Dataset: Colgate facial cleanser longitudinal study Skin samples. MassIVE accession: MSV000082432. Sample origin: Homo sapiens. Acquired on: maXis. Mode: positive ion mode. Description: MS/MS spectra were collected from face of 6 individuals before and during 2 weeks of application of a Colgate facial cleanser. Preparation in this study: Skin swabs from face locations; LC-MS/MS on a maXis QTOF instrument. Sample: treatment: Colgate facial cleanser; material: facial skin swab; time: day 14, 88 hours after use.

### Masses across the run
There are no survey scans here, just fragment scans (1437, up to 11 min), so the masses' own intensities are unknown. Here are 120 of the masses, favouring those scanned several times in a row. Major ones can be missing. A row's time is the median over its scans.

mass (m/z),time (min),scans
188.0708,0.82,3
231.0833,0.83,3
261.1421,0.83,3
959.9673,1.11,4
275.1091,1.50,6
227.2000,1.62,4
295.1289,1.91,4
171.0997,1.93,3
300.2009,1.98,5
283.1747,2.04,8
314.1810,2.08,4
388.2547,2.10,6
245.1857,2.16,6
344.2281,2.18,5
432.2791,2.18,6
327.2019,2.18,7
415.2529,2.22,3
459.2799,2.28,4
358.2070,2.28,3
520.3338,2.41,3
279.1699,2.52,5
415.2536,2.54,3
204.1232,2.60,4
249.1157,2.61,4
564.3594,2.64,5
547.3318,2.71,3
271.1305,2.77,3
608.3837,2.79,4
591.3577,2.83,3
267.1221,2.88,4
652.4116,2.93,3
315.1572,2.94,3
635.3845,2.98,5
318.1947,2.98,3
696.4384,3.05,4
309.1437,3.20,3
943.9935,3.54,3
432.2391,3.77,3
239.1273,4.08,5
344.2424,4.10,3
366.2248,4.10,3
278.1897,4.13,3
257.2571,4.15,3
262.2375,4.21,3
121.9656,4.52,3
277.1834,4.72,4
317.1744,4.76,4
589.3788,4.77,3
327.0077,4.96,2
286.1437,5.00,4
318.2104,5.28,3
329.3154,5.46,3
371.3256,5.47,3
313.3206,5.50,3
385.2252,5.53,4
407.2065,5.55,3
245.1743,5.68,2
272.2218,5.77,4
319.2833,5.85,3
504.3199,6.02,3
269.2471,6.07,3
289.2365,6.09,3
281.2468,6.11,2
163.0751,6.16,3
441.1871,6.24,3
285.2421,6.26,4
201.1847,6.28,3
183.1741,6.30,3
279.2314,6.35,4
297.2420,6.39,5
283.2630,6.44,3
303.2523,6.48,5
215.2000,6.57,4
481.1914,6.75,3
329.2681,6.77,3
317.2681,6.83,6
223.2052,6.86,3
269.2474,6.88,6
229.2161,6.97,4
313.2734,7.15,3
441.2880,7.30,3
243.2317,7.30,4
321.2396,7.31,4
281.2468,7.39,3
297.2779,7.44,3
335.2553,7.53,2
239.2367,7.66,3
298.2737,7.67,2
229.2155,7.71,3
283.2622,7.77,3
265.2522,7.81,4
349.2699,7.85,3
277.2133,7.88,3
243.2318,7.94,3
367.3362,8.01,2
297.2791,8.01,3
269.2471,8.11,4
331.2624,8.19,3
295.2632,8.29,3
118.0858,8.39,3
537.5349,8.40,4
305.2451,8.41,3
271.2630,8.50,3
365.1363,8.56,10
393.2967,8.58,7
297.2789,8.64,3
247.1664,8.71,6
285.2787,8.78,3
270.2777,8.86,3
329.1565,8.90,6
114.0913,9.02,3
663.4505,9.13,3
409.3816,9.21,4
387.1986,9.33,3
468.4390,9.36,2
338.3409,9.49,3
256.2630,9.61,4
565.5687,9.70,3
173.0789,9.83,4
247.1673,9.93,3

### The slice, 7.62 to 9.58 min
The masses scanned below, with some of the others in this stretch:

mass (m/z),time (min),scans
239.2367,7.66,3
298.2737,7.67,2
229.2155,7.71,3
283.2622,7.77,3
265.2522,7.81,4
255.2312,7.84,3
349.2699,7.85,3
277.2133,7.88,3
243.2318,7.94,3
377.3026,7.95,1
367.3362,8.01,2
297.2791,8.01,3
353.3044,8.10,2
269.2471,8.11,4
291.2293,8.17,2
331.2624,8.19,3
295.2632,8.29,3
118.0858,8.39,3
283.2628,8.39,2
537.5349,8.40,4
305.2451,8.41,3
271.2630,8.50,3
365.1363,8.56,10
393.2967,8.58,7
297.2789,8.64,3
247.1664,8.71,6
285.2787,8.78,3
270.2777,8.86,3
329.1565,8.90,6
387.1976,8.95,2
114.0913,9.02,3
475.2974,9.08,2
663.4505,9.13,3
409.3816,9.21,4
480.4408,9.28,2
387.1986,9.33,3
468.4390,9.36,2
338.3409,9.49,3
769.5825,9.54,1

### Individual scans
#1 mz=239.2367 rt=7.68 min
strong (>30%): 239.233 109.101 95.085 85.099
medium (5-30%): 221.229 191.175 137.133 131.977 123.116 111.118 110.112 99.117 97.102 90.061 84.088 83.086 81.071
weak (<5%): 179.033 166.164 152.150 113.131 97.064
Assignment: The ion is C16H31O+. Estimated probability 1.00. Class: Fatty Acyls. Possibly formed in the source.
Fragment ions: m/z 81.071 C6H9+ | m/z 83.086 C6H11+ | m/z 95.085 C7H11+ | m/z 97.064 C6H9O+ | m/z 97.102 C7H13+ | m/z 99.117 C7H15+ | m/z 109.101 C8H13+ | m/z 123.116 C9H15+ | m/z 137.133 C10H17+

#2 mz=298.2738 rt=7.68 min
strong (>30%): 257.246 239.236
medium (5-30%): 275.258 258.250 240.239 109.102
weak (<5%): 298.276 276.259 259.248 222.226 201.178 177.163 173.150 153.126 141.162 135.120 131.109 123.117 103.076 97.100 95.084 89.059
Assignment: The ion is C18H36NO2+. Estimated probability 0.95.
Fragment ions: m/z 109.102 C8H13+ | m/z 239.236 C16H31O+ | m/z 257.246 C16H33O2+ | m/z 298.276 C18H36NO2+ precursor

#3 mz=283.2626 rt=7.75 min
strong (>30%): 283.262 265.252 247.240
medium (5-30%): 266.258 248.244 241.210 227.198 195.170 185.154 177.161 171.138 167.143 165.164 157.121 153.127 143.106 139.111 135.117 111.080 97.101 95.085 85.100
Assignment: The ion is C18H35O2+. Estimated probability 1.00.
Fragment ions: m/z 85.100 C6H13+ | m/z 95.085 C7H11+ | m/z 97.101 C7H13+ | m/z 111.080 C7H11O+ | m/z 135.117 C10H15+ | m/z 139.111 C9H15O+ | m/z 143.106 C8H15O2+ | m/z 153.127 C10H17O+ | m/z 157.121 C9H17O2+ | m/z 165.164 C12H21+ | m/z 167.143 C11H19O+ | m/z 171.138 C10H19O2+ | m/z 185.154 C11H21O2+ | m/z 247.240 C18H31+ | m/z 265.252 C18H33O+ | m/z 283.262 C18H35O2+ precursor

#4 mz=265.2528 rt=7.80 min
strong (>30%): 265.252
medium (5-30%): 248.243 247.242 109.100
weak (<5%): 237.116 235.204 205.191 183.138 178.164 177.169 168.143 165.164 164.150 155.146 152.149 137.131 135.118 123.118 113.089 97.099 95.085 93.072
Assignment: The ion is C18H33O+. Possibly formed in the source. Estimated probability 0.99.
Fragment ions: m/z 95.085 C7H11+ | m/z 109.100 C8H13+ | m/z 123.118 C9H15+ | m/z 135.118 C10H15+ | m/z 165.164 C12H21+ | m/z 235.204 C16H27O+ | m/z 247.242 C18H31+ | m/z 265.252 C18H33O+ precursor

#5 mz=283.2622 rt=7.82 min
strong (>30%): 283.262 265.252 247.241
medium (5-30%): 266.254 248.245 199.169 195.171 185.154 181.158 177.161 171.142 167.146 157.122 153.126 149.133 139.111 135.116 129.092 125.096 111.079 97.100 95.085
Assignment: The ion is C18H35O2+. Estimated probability 1.00.
Fragment ions: m/z 95.085 C7H11+ | m/z 111.079 C7H11O+ | m/z 125.096 C8H13O+ | m/z 135.116 C10H15+ | m/z 139.111 C9H15O+ | m/z 149.133 C11H17+ | m/z 153.126 C10H17O+ | m/z 157.122 C9H17O2+ | m/z 181.158 C12H21O+ | m/z 185.154 C11H21O2+ | m/z 199.169 C12H23O2+ | m/z 247.241 C18H31+ | m/z 265.252 C18H33O+ | m/z 283.262 C18H35O2+ precursor

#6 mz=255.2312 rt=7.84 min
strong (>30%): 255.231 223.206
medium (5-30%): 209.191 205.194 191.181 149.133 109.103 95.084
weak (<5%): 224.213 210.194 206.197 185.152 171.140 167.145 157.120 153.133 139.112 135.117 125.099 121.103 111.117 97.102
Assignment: The ion is C16H31O2+. Estimated probability 1.00. Class: Fatty Acyls.
Fragment ions: m/z 97.102 C7H13+ | m/z 111.117 C8H15+ | m/z 135.117 C10H15+ | m/z 139.112 C9H15O+ | m/z 185.152 C11H21O2+ | m/z 191.181 C14H23+ | m/z 205.194 C15H25+ | m/z 209.191 C14H25O+ | m/z 223.206 C15H27O+ | m/z 255.231 C16H31O2+ precursor

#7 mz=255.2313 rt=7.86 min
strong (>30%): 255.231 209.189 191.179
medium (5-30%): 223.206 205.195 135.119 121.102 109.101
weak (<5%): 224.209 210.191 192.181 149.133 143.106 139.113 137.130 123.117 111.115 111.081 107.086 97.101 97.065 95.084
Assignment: The ion is C16H31O2+. Estimated probability 1.00. Class: Fatty Acyls.
Fragment ions: m/z 97.065 C6H9O+ | m/z 97.101 C7H13+ | m/z 107.086 C8H11+ | m/z 109.101 C8H13+ | m/z 111.081 C7H11O+ | m/z 121.102 C9H13+ | m/z 123.117 C9H15+ | m/z 139.113 C9H15O+ | m/z 143.106 C8H15O2+ | m/z 191.179 C14H23+ | m/z 205.195 C15H25+ | m/z 209.189 C14H25O+ | m/z 223.206 C15H27O+ | m/z 255.231 C16H31O2+ precursor

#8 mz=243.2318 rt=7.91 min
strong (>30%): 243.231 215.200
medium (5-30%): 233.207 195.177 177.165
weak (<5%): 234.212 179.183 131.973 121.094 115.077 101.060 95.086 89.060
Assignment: Ion C15H31O2+, likely [M+H]+ of C15H30O2; structure open. Estimated probability 0.95. Class: Fatty Acyls.
Fragment ions: m/z 95.086 C7H11+ | m/z 215.200 C13H27O2+ | m/z 243.231 C15H31O2+ precursor
Ranked candidates for C15H30O2 [M+H]+: 0.36 Ethyl tridecanoate, CCCCCCCCCCCCC(=O)OCC | 0.64 not listed

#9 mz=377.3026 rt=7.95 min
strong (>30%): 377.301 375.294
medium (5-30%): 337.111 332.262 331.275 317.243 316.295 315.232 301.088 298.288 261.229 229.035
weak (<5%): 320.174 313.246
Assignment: Ion formula probably C24H41O3+. This scan alone may not settle the call.

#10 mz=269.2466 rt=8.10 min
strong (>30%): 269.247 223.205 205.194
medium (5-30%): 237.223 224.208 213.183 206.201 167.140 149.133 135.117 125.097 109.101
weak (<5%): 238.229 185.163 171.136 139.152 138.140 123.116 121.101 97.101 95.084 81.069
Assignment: The ion is C17H33O2+. Estimated probability 1.00. Class: Fatty Acyls.
Fragment ions: m/z 81.069 C6H9+ | m/z 95.084 C7H11+ | m/z 97.101 C7H13+ | m/z 109.101 C8H13+ | m/z 121.101 C9H13+ | m/z 123.116 C9H15+ | m/z 125.097 C8H13O+ | m/z 135.117 C10H15+ | m/z 171.136 C10H19O2+ | m/z 205.194 C15H25+ | m/z 223.205 C15H27O+ | m/z 237.223 C16H29O+ | m/z 269.247 C17H33O2+ precursor

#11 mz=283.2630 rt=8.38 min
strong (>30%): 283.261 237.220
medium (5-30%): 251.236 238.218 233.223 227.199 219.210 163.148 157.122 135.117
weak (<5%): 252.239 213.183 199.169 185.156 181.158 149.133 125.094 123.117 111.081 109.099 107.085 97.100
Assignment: The ion is C18H35O2+. Estimated probability 1.00. Class: Fatty Acyls.
Fragment ions: m/z 97.100 C7H13+ | m/z 107.085 C8H11+ | m/z 111.081 C7H11O+ | m/z 123.117 C9H15+ | m/z 135.117 C10H15+ | m/z 149.133 C11H17+ | m/z 157.122 C9H17O2+ | m/z 181.158 C12H21O+ | m/z 199.169 C12H23O2+ | m/z 213.183 C13H25O2+ | m/z 219.210 C16H27+ | m/z 227.199 C14H27O2+ | m/z 237.220 C16H29O+ | m/z 251.236 C17H31O+ | m/z 283.261 C18H35O2+ precursor

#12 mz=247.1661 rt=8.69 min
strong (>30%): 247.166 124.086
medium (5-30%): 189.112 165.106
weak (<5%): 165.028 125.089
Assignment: The ion is C12H19N6+. Estimated probability 0.92.
Fragment ions: m/z 124.086 C6H10N3+ | m/z 247.166 C12H19N6+ precursor

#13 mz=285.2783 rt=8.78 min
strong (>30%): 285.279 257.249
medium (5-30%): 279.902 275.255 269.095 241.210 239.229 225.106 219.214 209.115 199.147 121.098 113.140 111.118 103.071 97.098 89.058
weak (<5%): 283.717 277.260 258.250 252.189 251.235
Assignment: ethyl hexadecanoate, CCCCCCCCCCCCCCCC(=O)OCC or a close isomer (C18H36O2, [M+H]+). Estimated probability 1.00. Class: Fatty Acyls.
Fragment ions: m/z 111.118 C8H15+ | m/z 251.235 C17H31O+ | m/z 257.249 C16H33O2+ | m/z 285.279 C18H37O2+ precursor
Ranked candidates for C18H36O2 [M+H]+: 0.43 ethyl hexadecanoate, CCCCCCCCCCCCCCCC(=O)OCC | 0.57 not listed

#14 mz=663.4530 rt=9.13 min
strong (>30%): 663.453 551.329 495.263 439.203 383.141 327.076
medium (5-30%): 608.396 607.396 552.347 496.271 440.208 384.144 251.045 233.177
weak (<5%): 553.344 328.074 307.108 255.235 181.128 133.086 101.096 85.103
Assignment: Tentative: Tris(2,4-di-tert-butylphenyl)phosphate (C42H63O4P, [M+H]+), CC(C)(C)c1ccc(OP(=O)(Oc2ccc(C(C)(C)C)cc2C(C)(C)C)Oc2ccc(C(C)(C)C)cc2C(C)(C)C)c(C(C)(C)C)c1, or a close isomer. Belongs to Organic acids and derivatives > Organic phosphoric acids and derivatives.
Fragment ions: m/z 327.076 C18H16O4P+ | m/z 383.141 C22H24O4P+ | m/z 439.203 C26H32O4P+ | m/z 495.263 C30H40O4P+ | m/z 551.329 C34H48O4P+ | m/z 663.453 C42H64O4P+ precursor

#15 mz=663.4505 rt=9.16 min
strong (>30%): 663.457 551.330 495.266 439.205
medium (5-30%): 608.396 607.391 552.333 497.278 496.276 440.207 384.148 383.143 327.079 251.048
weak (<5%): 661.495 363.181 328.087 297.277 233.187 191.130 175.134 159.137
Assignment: Putatively Tris(2,4-di-tert-butylphenyl)phosphate (C42H63O4P, [M+H]+): CC(C)(C)c1ccc(OP(=O)(Oc2ccc(C(C)(C)C)cc2C(C)(C)C)Oc2ccc(C(C)(C)C)cc2C(C)(C)C)c(C(C)(C)C)c1 A positional isomer or stereoisomer could give the same spectrum.
Fragment ions: m/z 383.143 C22H24O4P+ | m/z 439.205 C26H32O4P+ | m/z 495.266 C30H40O4P+ | m/z 551.330 C34H48O4P+ | m/z 607.391 C38H56O4P+ | m/z 663.457 C42H64O4P+ precursor

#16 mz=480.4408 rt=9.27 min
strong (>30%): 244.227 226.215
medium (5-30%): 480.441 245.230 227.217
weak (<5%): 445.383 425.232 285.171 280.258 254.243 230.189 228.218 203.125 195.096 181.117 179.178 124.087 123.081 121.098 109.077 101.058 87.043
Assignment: The ion is C30H58NO3+. Estimated probability 0.98.
Fragment ions: m/z 226.215 C14H28NO+ | m/z 244.227 C14H30NO2+ | m/z 480.441 C30H58NO3+ precursor

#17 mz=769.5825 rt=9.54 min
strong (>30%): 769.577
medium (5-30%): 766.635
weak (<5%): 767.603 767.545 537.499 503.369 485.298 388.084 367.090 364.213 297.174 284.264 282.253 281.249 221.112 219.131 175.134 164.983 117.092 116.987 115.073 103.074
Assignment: Low-mass fragments fit 117.092 C6H13O2+.

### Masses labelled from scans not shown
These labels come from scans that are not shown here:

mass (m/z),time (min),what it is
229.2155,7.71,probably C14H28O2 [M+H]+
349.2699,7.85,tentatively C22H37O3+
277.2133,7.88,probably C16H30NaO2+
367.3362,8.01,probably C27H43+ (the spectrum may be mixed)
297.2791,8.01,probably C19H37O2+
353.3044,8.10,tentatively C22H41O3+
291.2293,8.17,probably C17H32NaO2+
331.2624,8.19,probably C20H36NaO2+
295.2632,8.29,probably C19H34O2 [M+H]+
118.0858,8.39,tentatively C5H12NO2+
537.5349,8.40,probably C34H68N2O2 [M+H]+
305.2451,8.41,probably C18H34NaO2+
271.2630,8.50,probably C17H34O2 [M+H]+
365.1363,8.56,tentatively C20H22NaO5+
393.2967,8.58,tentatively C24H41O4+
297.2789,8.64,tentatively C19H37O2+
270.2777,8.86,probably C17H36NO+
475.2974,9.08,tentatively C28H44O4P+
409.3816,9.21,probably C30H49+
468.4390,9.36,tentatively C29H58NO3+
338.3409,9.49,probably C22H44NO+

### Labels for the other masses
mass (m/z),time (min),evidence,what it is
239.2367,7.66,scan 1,C16H31O+
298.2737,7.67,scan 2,C18H36NO2+
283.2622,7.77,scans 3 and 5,C18H35O2+
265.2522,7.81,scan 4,C18H33O+
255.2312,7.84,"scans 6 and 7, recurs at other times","C16H31O2+ (perhaps background, or a peak's tail)"
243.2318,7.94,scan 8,probably C15H30O2 [M+H]+
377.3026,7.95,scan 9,tentatively C24H41O3+
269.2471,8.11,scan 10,C17H33O2+
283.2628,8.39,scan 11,C18H35O2+
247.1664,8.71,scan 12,C12H19N6+
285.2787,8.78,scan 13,"ethyl hexadecanoate or an isomer, C18H36O2 [M+H]+"
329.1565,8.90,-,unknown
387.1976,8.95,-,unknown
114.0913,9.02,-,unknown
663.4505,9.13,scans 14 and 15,"putatively Tris(2,4-di-tert-butylphenyl)phosphate, C42H63O4P [M+H]+, usually a lab contaminant"
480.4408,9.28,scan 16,C30H58NO3+
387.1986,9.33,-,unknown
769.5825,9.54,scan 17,unknown